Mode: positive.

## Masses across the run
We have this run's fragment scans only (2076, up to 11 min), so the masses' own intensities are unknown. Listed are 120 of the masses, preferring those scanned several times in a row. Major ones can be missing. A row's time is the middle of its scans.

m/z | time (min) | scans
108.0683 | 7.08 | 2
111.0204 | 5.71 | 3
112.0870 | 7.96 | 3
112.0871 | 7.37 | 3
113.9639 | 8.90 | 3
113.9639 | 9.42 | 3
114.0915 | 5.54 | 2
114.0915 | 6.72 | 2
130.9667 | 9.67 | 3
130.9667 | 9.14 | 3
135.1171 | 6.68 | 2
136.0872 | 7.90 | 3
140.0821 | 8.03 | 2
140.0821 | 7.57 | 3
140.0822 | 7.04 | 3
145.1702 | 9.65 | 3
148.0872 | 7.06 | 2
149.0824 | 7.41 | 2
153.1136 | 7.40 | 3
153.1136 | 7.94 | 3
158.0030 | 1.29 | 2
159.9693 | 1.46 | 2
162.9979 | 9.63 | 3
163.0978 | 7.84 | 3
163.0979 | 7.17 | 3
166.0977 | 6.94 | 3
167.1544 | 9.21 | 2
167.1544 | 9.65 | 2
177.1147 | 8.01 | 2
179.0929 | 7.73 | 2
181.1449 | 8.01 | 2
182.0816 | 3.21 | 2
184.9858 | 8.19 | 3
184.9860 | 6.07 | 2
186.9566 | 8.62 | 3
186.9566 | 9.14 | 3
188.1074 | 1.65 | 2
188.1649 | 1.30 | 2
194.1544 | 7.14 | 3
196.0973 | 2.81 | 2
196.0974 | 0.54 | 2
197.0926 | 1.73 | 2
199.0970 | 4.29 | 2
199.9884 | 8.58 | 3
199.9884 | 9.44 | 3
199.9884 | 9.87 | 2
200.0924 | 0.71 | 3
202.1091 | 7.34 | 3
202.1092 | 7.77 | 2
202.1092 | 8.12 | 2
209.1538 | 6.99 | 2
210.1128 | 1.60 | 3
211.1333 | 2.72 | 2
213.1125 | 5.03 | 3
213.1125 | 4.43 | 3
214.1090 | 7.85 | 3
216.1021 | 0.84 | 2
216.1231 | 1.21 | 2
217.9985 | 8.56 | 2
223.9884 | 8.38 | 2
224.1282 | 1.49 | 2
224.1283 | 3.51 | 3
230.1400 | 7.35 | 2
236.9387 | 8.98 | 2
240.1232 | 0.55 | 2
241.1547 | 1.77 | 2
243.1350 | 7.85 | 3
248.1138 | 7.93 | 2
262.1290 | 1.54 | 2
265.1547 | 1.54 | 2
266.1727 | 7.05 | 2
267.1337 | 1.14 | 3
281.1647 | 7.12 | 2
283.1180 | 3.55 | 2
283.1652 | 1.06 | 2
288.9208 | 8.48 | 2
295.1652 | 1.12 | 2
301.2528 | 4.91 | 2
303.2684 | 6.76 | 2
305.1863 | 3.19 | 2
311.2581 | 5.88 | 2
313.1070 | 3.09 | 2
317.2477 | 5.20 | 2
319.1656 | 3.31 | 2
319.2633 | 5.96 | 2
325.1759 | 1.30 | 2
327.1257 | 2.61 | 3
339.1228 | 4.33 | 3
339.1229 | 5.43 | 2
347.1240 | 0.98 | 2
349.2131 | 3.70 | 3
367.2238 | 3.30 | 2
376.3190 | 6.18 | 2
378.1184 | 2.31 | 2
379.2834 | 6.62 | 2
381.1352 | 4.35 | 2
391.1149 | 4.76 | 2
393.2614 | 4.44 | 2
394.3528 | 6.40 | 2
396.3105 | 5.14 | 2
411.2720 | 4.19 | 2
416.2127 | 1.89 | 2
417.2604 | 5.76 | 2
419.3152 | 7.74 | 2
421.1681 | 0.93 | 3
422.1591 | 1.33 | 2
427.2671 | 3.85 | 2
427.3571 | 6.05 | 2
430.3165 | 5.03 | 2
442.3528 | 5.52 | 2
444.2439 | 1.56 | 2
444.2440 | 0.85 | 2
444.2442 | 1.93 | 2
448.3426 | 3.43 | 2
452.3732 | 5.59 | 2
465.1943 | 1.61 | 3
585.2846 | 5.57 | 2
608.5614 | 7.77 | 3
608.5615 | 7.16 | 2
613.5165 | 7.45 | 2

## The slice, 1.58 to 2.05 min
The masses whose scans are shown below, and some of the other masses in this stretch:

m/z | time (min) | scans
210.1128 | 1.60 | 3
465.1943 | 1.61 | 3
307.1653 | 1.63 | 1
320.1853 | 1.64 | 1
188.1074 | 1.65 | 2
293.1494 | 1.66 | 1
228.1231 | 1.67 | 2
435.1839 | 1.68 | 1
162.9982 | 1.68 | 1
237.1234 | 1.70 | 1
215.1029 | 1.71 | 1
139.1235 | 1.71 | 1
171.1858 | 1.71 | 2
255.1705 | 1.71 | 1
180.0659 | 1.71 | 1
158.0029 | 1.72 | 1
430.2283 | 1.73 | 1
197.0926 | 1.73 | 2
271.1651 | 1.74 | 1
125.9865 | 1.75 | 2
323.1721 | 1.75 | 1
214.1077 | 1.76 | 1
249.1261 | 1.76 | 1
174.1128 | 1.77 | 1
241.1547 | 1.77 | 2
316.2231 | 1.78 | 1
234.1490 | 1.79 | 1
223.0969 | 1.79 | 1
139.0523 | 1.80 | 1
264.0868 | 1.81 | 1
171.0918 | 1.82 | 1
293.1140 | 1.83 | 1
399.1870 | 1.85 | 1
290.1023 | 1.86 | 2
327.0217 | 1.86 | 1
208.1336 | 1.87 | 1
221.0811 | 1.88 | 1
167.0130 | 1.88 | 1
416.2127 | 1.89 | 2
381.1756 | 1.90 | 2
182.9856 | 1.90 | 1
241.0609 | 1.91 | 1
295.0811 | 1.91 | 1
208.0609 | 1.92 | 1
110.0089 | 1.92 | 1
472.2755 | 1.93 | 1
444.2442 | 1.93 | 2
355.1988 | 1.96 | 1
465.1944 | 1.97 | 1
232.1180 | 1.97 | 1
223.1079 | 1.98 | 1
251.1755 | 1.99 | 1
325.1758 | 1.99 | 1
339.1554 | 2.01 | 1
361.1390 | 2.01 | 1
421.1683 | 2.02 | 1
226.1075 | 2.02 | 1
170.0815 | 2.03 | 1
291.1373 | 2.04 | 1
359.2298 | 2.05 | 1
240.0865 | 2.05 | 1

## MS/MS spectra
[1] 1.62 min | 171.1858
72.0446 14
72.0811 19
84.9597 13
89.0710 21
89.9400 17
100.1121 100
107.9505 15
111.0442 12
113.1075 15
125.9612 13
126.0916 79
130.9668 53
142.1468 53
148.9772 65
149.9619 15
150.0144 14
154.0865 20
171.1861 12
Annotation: C10H23N2+; most likely C10H22N2 as [M+H]+. No structure assigned. Some main peaks are unassigned, so the spectrum may be mixed.

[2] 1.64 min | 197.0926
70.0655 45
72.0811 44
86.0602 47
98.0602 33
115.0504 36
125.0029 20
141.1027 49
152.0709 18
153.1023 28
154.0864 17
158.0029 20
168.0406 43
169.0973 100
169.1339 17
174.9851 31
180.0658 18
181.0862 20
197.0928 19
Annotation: Composition C9H13N2O3+; not identified further. Confidence 0.98.
Ranked candidates for C9H14N2O4 [M+H-H2O]+: 4-(4,4-dimethyl-2,5-dioxoimidazolidin-1-yl)butanoic acid, CC1(C)NC(=O)N(CCCC(=O)O)C1=O, p=0.11; other, p=0.89
Peak formulas, by exact mass: 197.0928 C9H13N2O3+ precursor; 180.0658 C9H10NO3+ (loss of NH3); 169.0973 C8H13N2O2+ (loss of CO); 154.0864 C8H12NO2+ (loss of HNCO); 153.1023 C8H13N2O+ (loss of CO2); 152.0709 C8H10NO2+ (loss of CH3NO); 141.1027 C7H13N2O+ (loss of C2O2); 115.0504 C4H7N2O2+ (loss of C5H6O); 98.0602 C5H8NO+ (loss of C4H5NO2); 86.0602 C4H8NO+ (loss of C5H5NO2); 72.0811 C4H10N+ (loss of C5H3NO3); 70.0655 C4H8N+ (loss of C5H5NO3)

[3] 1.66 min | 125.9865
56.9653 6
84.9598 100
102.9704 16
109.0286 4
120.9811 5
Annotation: Reads as calcium adduct ion (CaC3H4NO2+). Confidence 0.65.

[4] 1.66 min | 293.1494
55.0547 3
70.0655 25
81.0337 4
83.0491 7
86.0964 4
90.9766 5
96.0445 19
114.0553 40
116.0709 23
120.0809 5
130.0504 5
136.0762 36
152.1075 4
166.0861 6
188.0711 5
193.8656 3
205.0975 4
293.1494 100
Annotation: Tentative composition C15H21N2O4+. Confidence 0.78.
Peak formulas, by exact mass: 293.1494 C15H21N2O4+ precursor; 205.0975 C11H13N2O2+ (loss of C4H8O2); 188.0711 C11H10NO2+ (loss of C4H11NO2); 166.0861 C9H12NO2+ (loss of C6H9NO2); 152.1075 C9H14NO+ (loss of C6H7NO3); 136.0762 C8H10NO+ (loss of C7H11NO3); 130.0504 C5H8NO3+ (loss of C10H13NO); 120.0809 C8H10N+ (loss of C7H11NO4); 116.0709 C5H10NO2+ (loss of C10H11NO2); 114.0553 C5H8NO2+ (loss of C10H13NO2); 96.0445 C5H6NO+ (loss of C10H15NO3); 86.0964 C5H12N+; 83.0491 C5H7O+; 81.0337 C5H5O+; 70.0655 C4H8N+; 55.0547 C4H7+

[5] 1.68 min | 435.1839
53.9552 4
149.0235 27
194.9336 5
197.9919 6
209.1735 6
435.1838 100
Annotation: C17H32NaO11+; most likely C17H32O11 as [M+Na]+. No structure assigned. This ion alone may not settle the call. Confidence 0.87.
Peak formulas, by exact mass: 435.1838 C17H32NaO11+ precursor; 149.0235 C8H5O3+

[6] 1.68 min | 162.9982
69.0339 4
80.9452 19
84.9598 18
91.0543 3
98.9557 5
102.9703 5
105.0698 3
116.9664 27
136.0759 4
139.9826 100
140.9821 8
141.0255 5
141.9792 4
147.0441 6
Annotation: Reads as inorganic or metal-containing ion. Confidence 0.80.

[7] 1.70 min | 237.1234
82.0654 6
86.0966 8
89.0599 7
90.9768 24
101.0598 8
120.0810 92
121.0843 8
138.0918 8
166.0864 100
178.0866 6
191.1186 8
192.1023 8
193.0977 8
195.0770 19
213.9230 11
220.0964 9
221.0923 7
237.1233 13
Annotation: Tentatively Ala-phe, CC(N)C(=O)NC(Cc1ccccc1)C(=O)O or a related isomer (C12H16N2O3, [M+H]+). Confidence 0.59.
Ranked candidates for C12H16N2O3 [M+H]+: Ala-phe, CC(N)C(=O)NC(Cc1ccccc1)C(=O)O, p=0.43; other, p=0.57
Peak formulas, by exact mass: 237.1233 C12H17N2O3+ precursor; 221.0923 C11H13N2O3+ (loss of CH4); 220.0964 C12H14NO3+ (loss of NH3); 195.0770 C9H11N2O3+ (loss of C3H6); 193.0977 C10H13N2O2+ (loss of C2H4O); 192.1023 C11H14NO2+ (loss of CH3NO); 191.1186 C11H15N2O+ (loss of CH2O2); 178.0866 C10H12NO2+ (loss of C2H5NO); 166.0864 C9H12NO2+ (loss of C3H5NO); 138.0918 C8H12NO+ (loss of C4H5NO2); 120.0810 C8H10N+ (loss of C4H7NO3); 101.0598 C5H9O2+ (loss of C7H8N2O); 86.0966 C5H12N+ (loss of C7H5NO3); 82.0654 C5H8N+ (loss of C7H9NO3)

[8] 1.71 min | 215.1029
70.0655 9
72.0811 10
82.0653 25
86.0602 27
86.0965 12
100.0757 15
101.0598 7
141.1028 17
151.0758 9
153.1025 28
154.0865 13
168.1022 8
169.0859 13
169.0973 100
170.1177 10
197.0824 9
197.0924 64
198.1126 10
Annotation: C9H15N2O4+; most likely C9H14N2O4 as [M+H]+. No structure assigned. Confidence 0.92.
Peak formulas, by exact mass: 197.0924 C9H13N2O3+ (loss of H2O); 169.0973 C8H13N2O2+ (loss of CH2O2); 154.0865 C8H12NO2+ (loss of CH3NO2); 153.1025 C8H13N2O+ (loss of CH2O3); 141.1028 C7H13N2O+ (loss of C2H2O3); 101.0598 C5H9O2+ (loss of C4H6N2O2); 100.0757 C5H10NO+ (loss of C4H5NO3); 86.0965 C5H12N+ (loss of C4H3NO4); 86.0602 C4H8NO+ (loss of C5H7NO3); 82.0653 C5H8N+ (loss of C4H7NO4); 72.0811 C4H10N+ (loss of C5H5NO4); 70.0655 C4H8N+ (loss of C5H7NO4)

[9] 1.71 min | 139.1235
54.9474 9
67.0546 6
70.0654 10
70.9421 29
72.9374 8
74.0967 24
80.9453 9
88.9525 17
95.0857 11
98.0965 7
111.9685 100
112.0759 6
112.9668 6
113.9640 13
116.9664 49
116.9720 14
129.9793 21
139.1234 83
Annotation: Tentative composition C8H15N2+. The call may need more than this one scan. Some main peaks are unassigned, so the spectrum may be mixed.

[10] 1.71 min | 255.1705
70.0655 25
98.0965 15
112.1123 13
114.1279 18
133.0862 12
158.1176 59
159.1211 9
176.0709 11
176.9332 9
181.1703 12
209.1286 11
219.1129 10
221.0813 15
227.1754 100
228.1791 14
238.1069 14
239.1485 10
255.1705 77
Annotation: Tentative composition C13H23N2O3+. Confidence 0.72.
Peak formulas, by exact mass: 255.1705 C13H23N2O3+ precursor; 227.1754 C12H23N2O2+ (loss of CO); 209.1286 C11H17N2O2+ (loss of C2H6O); 181.1703 C11H21N2+ (loss of C2H2O3); 158.1176 C8H16NO2+ (loss of C5H7NO); 114.1279 C7H16N+ (loss of C6H7NO3); 112.1123 C7H14N+ (loss of C6H9NO3); 98.0965 C6H12N+ (loss of C7H11NO3); 70.0655 C4H8N+ (loss of C9H15NO3)

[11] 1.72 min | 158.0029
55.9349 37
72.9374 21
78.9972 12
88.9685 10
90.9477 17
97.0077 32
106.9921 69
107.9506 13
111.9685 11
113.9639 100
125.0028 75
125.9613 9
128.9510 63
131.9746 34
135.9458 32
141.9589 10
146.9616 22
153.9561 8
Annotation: Reads as inorganic or metal-containing ion. This scan alone may not settle the call. Confidence 0.76.

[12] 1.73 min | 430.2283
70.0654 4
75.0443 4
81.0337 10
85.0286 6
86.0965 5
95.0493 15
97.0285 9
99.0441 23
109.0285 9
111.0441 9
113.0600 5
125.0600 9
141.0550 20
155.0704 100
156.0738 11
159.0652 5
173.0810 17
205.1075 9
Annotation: Appears at about the same time as scan 5, and together they fit one molecule, C17H32O11, as [M+Na]+ there and [M+NH4]+ here. The ion is then C17H36NO11+.
Peak formulas, by exact mass: 205.1075 C9H17O5+; 173.0810 C8H13O4+; 159.0652 C7H11O4+; 155.0704 C8H11O3+; 141.0550 C7H9O3+; 125.0600 C7H9O2+; 113.0600 C6H9O2+; 111.0441 C6H7O2+; 109.0285 C6H5O2+; 99.0441 C5H7O2+; 97.0285 C5H5O2+; 95.0493 C6H7O+; 85.0286 C4H5O2+; 81.0337 C5H5O+; 75.0443 C3H7O2+

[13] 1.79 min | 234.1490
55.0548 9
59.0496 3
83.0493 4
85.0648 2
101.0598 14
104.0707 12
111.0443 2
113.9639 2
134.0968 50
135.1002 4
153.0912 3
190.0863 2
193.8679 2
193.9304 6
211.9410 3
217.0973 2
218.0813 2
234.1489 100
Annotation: Composition C14H20NO2+; not identified further. Confidence 1.00.
Ranked candidates: O=C(O)CCCC[n+]1ccc2c(c1)CCCC2 as [M]+ (in silico), p=0.08; 4-(3,4-dihydro-1H-isoquinolin-2-yl)pentanoic acid, CC(CCC(=O)O)N1CCc2ccccc2C1 as [M+H]+, p=0.03; O=C(O)CCCC[n+]1cccc2c1CCCC2 as [M]+ (in silico), p=0.03; other, p=0.86
Peak formulas, by exact mass: 234.1489 C14H20NO2+ precursor; 153.0912 C9H13O2+ (loss of C5H7N); 134.0968 C9H12N+ (loss of C5H8O2); 111.0443 C6H7O2+ (loss of C8H13N); 104.0707 C4H10NO2+ (loss of C10H10); 101.0598 C5H9O2+ (loss of C9H11N); 83.0493 C5H7O+ (loss of C9H13NO); 59.0496 C3H7O+ (loss of C11H13NO); 55.0548 C4H7+ (loss of C10H13NO2)

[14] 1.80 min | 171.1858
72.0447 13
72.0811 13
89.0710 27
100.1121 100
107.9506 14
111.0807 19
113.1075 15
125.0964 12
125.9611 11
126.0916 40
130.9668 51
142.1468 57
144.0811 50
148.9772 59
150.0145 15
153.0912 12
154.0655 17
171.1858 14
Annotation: C10H23N2+; most likely C10H22N2 as [M+H]+. No structure assigned. Some main peaks are unassigned, so the spectrum may be mixed.

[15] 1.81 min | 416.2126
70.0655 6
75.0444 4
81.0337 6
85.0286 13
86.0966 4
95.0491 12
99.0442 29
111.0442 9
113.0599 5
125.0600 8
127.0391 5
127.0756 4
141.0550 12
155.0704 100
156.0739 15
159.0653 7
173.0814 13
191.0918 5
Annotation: C16H34NO11+; most likely C16H30O11 as [M+NH4]+. No structure assigned. Confidence 0.87. Likely class: Organooxygen compounds.
Peak formulas, by exact mass: 191.0918 C8H15O5+; 173.0814 C8H13O4+; 159.0653 C7H11O4+; 155.0704 C8H11O3+; 141.0550 C7H9O3+; 127.0756 C7H11O2+; 127.0391 C6H7O3+; 125.0600 C7H9O2+; 113.0599 C6H9O2+; 111.0442 C6H7O2+; 99.0442 C5H7O2+; 95.0491 C6H7O+; 85.0286 C4H5O2+; 81.0337 C5H5O+; 75.0444 C3H7O2+

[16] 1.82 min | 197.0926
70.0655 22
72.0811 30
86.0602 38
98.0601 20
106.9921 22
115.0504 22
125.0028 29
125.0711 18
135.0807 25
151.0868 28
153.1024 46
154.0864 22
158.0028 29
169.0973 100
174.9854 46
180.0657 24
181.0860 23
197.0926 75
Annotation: Elutes with scan 8, and together they fit one molecule, C9H14N2O4, as [M+H]+ there and [M+H-H2O]+ here. The ion is then C9H13N2O3+.
Peak formulas, by exact mass: 197.0926 C9H13N2O3+ precursor; 180.0657 C9H10NO3+ (loss of NH3); 169.0973 C8H13N2O2+ (loss of CO); 154.0864 C8H12NO2+ (loss of HNCO); 153.1024 C8H13N2O+ (loss of CO2); 151.0868 C8H11N2O+ (loss of CH2O2); 125.0711 C6H9N2O+ (loss of C3H4O2); 115.0504 C4H7N2O2+ (loss of C5H6O); 98.0601 C5H8NO+ (loss of C4H5NO2); 86.0602 C4H8NO+ (loss of C5H5NO2); 72.0811 C4H10N+ (loss of C5H3NO3); 70.0655 C4H8N+ (loss of C5H5NO3)

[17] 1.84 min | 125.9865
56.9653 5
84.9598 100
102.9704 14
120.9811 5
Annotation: Reads as calcium adduct ion (CaC3H4NO2+). Confidence 0.65.

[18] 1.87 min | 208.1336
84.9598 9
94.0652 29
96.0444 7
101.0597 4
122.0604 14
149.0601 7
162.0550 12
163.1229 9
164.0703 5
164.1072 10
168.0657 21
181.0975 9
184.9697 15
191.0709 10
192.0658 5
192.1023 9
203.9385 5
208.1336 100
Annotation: Tentative composition C12H18NO2+.

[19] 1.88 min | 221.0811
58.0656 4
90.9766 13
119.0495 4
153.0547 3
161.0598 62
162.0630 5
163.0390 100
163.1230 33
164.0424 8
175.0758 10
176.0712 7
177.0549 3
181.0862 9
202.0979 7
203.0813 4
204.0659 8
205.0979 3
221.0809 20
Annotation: Tentatively hispolon, CC(=O)C=C(O)C=Cc1ccc(O)c(O)c1 (C12H12O4, [M+H]+). Confidence 0.64.
Ranked candidates for C12H12O4 [M+H]+: hispolon, CC(=O)C=C(O)C=Cc1ccc(O)c(O)c1, p=0.64; other, p=0.36
Peak formulas, by exact mass: 221.0809 C12H13O4+ precursor; 175.0758 C11H11O2+ (loss of CH2O2); 163.0390 C9H7O3+ (loss of C3H6O); 161.0598 C10H9O2+ (loss of C2H4O2)

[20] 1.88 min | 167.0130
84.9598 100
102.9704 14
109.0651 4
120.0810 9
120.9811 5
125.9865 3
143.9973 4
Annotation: Reads as inorganic or metal-containing ion. Confidence 0.80.

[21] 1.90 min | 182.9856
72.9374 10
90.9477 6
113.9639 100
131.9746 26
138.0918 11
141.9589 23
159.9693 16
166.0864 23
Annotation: Reads as inorganic or metal-containing ion. Confidence 0.80.

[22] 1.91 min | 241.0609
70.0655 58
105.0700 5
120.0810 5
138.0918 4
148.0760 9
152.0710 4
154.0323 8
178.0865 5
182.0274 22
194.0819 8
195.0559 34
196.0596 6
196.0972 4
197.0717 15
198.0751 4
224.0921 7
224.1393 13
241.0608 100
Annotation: Neutral losses: CO2 to 197.0717, CH2O2 to 195.0559. By mass alone: 105.0700 C8H9+, 70.0655 C4H8N+. Commonly read as 70.0655 (proline immonium), though other structures fit.

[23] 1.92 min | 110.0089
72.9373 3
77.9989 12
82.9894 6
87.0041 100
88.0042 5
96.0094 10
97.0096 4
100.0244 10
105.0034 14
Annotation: Reads as magnesium adduct ion (MgC3H4NO2+). Confidence 0.94.

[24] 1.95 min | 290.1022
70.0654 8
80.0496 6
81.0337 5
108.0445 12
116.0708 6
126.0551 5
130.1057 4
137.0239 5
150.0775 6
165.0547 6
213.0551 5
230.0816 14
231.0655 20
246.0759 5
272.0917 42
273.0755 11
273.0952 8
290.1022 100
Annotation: Composition C15H16NO5+; not identified further. Confidence 0.97.
Peak formulas, by exact mass: 290.1022 C15H16NO5+ precursor; 273.0755 C15H13O5+ (loss of NH3); 272.0917 C15H14NO4+ (loss of H2O); 246.0759 C13H12NO4+ (loss of C2H4O); 231.0655 C13H11O4+ (loss of C2H5NO); 230.0816 C13H12NO3+ (loss of C2H4O2); 213.0551 C13H9O3+ (loss of C2H7NO2); 165.0547 C9H9O3+ (loss of C6H7NO2); 137.0239 C7H5O3+ (loss of C8H11NO2); 126.0551 C6H8NO2+ (loss of C9H8O3); 116.0708 C5H10NO2+ (loss of C10H6O3); 108.0445 C6H6NO+ (loss of C9H10O4); 81.0337 C5H5O+; 80.0496 C5H6N+; 70.0654 C4H8N+

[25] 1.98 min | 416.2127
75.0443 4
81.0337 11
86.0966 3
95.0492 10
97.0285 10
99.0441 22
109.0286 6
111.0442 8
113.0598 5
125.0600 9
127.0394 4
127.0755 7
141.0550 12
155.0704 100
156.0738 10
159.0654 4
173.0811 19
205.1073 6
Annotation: C16H34NO11+; most likely C16H30O11 as [M+NH4]+. No structure assigned. Confidence 0.89. Likely class: Organooxygen compounds.
Peak formulas, by exact mass: 205.1073 C9H17O5+; 173.0811 C8H13O4+; 155.0704 C8H11O3+; 141.0550 C7H9O3+; 127.0755 C7H11O2+; 125.0600 C7H9O2+; 113.0598 C6H9O2+; 111.0442 C6H7O2+; 109.0286 C6H5O2+; 99.0441 C5H7O2+; 97.0285 C5H5O2+; 95.0492 C6H7O+; 81.0337 C5H5O+; 75.0443 C3H7O2+

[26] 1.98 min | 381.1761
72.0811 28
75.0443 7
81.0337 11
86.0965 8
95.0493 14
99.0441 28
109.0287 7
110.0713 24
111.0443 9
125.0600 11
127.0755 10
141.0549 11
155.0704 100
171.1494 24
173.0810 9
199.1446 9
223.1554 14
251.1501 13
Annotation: Appears at about the same time as scan 15, and the two masses fit one molecule, C16H30O11, as [M+NH4]+ there and [M+H-H2O]+ here. The ion is then C16H29O10+.
Ranked candidates for C16H30O11 [M+H-H2O]+: COCC1OC(OC2C(COC)OC(O)C(OC)C2O)C(OC)C(O)C1O, p=0.28; COCC1OC(OC2C(COC)OC(O)C(O)C2OC)C(O)C(OC)C1O, p=0.11; other, p=0.61
Peak formulas, by exact mass: 251.1501 C11H23O6+ (loss of C5H6O4); 173.0810 C8H13O4+; 155.0704 C8H11O3+; 141.0549 C7H9O3+; 127.0755 C7H11O2+; 125.0600 C7H9O2+; 111.0443 C6H7O2+; 109.0287 C6H5O2+; 99.0441 C5H7O2+; 95.0493 C6H7O+; 81.0337 C5H5O+; 75.0443 C3H7O2+

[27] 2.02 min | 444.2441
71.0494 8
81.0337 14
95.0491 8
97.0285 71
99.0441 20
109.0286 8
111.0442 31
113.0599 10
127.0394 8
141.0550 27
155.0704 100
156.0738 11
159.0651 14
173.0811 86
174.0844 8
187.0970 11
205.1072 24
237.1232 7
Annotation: C18H38NO11+; most likely C18H34O11 as [M+NH4]+. No structure assigned. Confidence 0.94. Likely class: Organooxygen compounds.
Ranked candidates for C18H34O11 [M+NH4]+: COCC1OC(OC2C(COC)OC(O)C(OC)C2OC)C(OC)C(OC)C1O, p=0.27; COCC1OC(OC2C(CO)OC(O)C(OC)C2OC)C(OC)C(OC)C1OC, p=0.06; other, p=0.67
Peak formulas, by exact mass: 205.1072 C9H17O5+; 187.0970 C9H15O4+; 173.0811 C8H13O4+; 159.0651 C7H11O4+; 155.0704 C8H11O3+; 141.0550 C7H9O3+; 127.0394 C6H7O3+; 113.0599 C6H9O2+; 111.0442 C6H7O2+; 109.0286 C6H5O2+; 99.0441 C5H7O2+; 97.0285 C5H5O2+; 95.0491 C6H7O+; 81.0337 C5H5O+; 71.0494 C4H7O+

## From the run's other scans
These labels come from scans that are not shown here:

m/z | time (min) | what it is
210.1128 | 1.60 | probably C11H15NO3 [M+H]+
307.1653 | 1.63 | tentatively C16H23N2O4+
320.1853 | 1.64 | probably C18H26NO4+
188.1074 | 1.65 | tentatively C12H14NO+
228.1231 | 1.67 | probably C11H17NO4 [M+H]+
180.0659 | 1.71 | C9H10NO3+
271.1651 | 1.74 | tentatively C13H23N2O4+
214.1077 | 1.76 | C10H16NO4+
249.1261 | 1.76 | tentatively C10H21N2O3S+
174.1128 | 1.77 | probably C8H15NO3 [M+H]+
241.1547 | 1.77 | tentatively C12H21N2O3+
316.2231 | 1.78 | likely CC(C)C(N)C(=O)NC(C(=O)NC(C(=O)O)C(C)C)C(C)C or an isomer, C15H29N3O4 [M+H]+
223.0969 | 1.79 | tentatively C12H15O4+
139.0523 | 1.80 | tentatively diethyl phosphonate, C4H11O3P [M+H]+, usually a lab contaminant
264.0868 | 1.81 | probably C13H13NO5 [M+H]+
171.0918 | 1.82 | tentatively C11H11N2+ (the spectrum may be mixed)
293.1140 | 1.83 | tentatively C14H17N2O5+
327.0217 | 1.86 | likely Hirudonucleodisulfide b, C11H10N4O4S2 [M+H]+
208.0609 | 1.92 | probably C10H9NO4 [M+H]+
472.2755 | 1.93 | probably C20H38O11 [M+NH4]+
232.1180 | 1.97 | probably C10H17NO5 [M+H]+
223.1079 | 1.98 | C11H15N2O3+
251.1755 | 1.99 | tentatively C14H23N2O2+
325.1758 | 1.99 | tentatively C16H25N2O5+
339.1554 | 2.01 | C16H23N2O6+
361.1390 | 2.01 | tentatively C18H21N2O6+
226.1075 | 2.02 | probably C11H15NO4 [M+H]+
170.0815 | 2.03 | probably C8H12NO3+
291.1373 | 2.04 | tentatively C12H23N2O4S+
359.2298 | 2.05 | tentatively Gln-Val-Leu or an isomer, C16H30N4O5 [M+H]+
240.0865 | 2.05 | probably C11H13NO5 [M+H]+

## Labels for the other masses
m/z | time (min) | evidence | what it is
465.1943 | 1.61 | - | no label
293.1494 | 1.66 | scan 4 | tentatively C15H21N2O4+
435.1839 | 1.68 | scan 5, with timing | probably [M+Na]+ of the molecule that gives 430.2283 (C17H32O11)
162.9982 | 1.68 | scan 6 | probably an inorganic or metal-containing ion
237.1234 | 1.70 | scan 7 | tentatively Ala-phe or an isomer, C12H16N2O3 [M+H]+
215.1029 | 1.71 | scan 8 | probably C9H14N2O4 [M+H]+
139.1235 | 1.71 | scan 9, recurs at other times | tentatively C8H15N2+ (the spectrum may be mixed) (perhaps background, or a peak's tail)
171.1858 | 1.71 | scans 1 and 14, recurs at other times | probably C10H22N2 [M+H]+ (the spectrum may be mixed) (perhaps background, or a peak's tail)
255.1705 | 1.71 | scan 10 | tentatively C13H23N2O3+
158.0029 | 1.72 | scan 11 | probably an inorganic or metal-containing ion
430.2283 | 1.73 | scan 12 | probably C17H32O11 [M+NH4]+
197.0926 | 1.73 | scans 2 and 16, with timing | probably [M+H-H2O]+ of the molecule that gives 215.1029 (C9H14N2O4)
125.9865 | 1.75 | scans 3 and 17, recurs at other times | probably a calcium adduct ion (perhaps background, or a peak's tail)
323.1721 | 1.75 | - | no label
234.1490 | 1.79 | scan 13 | C14H20NO2+
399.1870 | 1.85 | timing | probably [M+H]+ of the molecule that gives 416.2127 (C16H30O11)
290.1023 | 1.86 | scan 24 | C15H16NO5+
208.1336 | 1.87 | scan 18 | tentatively C12H18NO2+
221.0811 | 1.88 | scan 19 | tentatively hispolon, C12H12O4 [M+H]+
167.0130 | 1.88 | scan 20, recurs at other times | probably an inorganic or metal-containing ion (perhaps background, or a peak's tail)
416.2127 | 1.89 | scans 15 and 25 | probably C16H30O11 [M+NH4]+
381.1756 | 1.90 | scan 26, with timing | probably [M+H-H2O]+ of the molecule that gives 416.2127 (C16H30O11)
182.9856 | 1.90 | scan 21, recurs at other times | probably an inorganic or metal-containing ion (perhaps background, or a peak's tail)
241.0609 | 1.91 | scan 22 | no label
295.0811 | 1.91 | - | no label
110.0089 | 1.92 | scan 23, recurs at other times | probably a magnesium adduct ion (perhaps background, or a peak's tail)
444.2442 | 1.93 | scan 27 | probably C18H34O11 [M+NH4]+
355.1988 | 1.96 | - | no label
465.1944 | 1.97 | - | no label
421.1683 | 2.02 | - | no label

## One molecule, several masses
- At 1.71 min, 2 masses probably come from one molecule, C9H14N2O4: 215.1029 [M+H]+ and 197.0926 [M+H-H2O]+.
- At 1.73 min, 2 masses probably come from one molecule, C17H32O11: 430.2283 [M+NH4]+ and 435.1839 [M+Na]+.
- At 1.89 min, 3 masses probably come from one molecule, C16H30O11: 416.2127 [M+NH4]+, 399.1870 [M+H]+ and 381.1756 [M+H-H2O]+.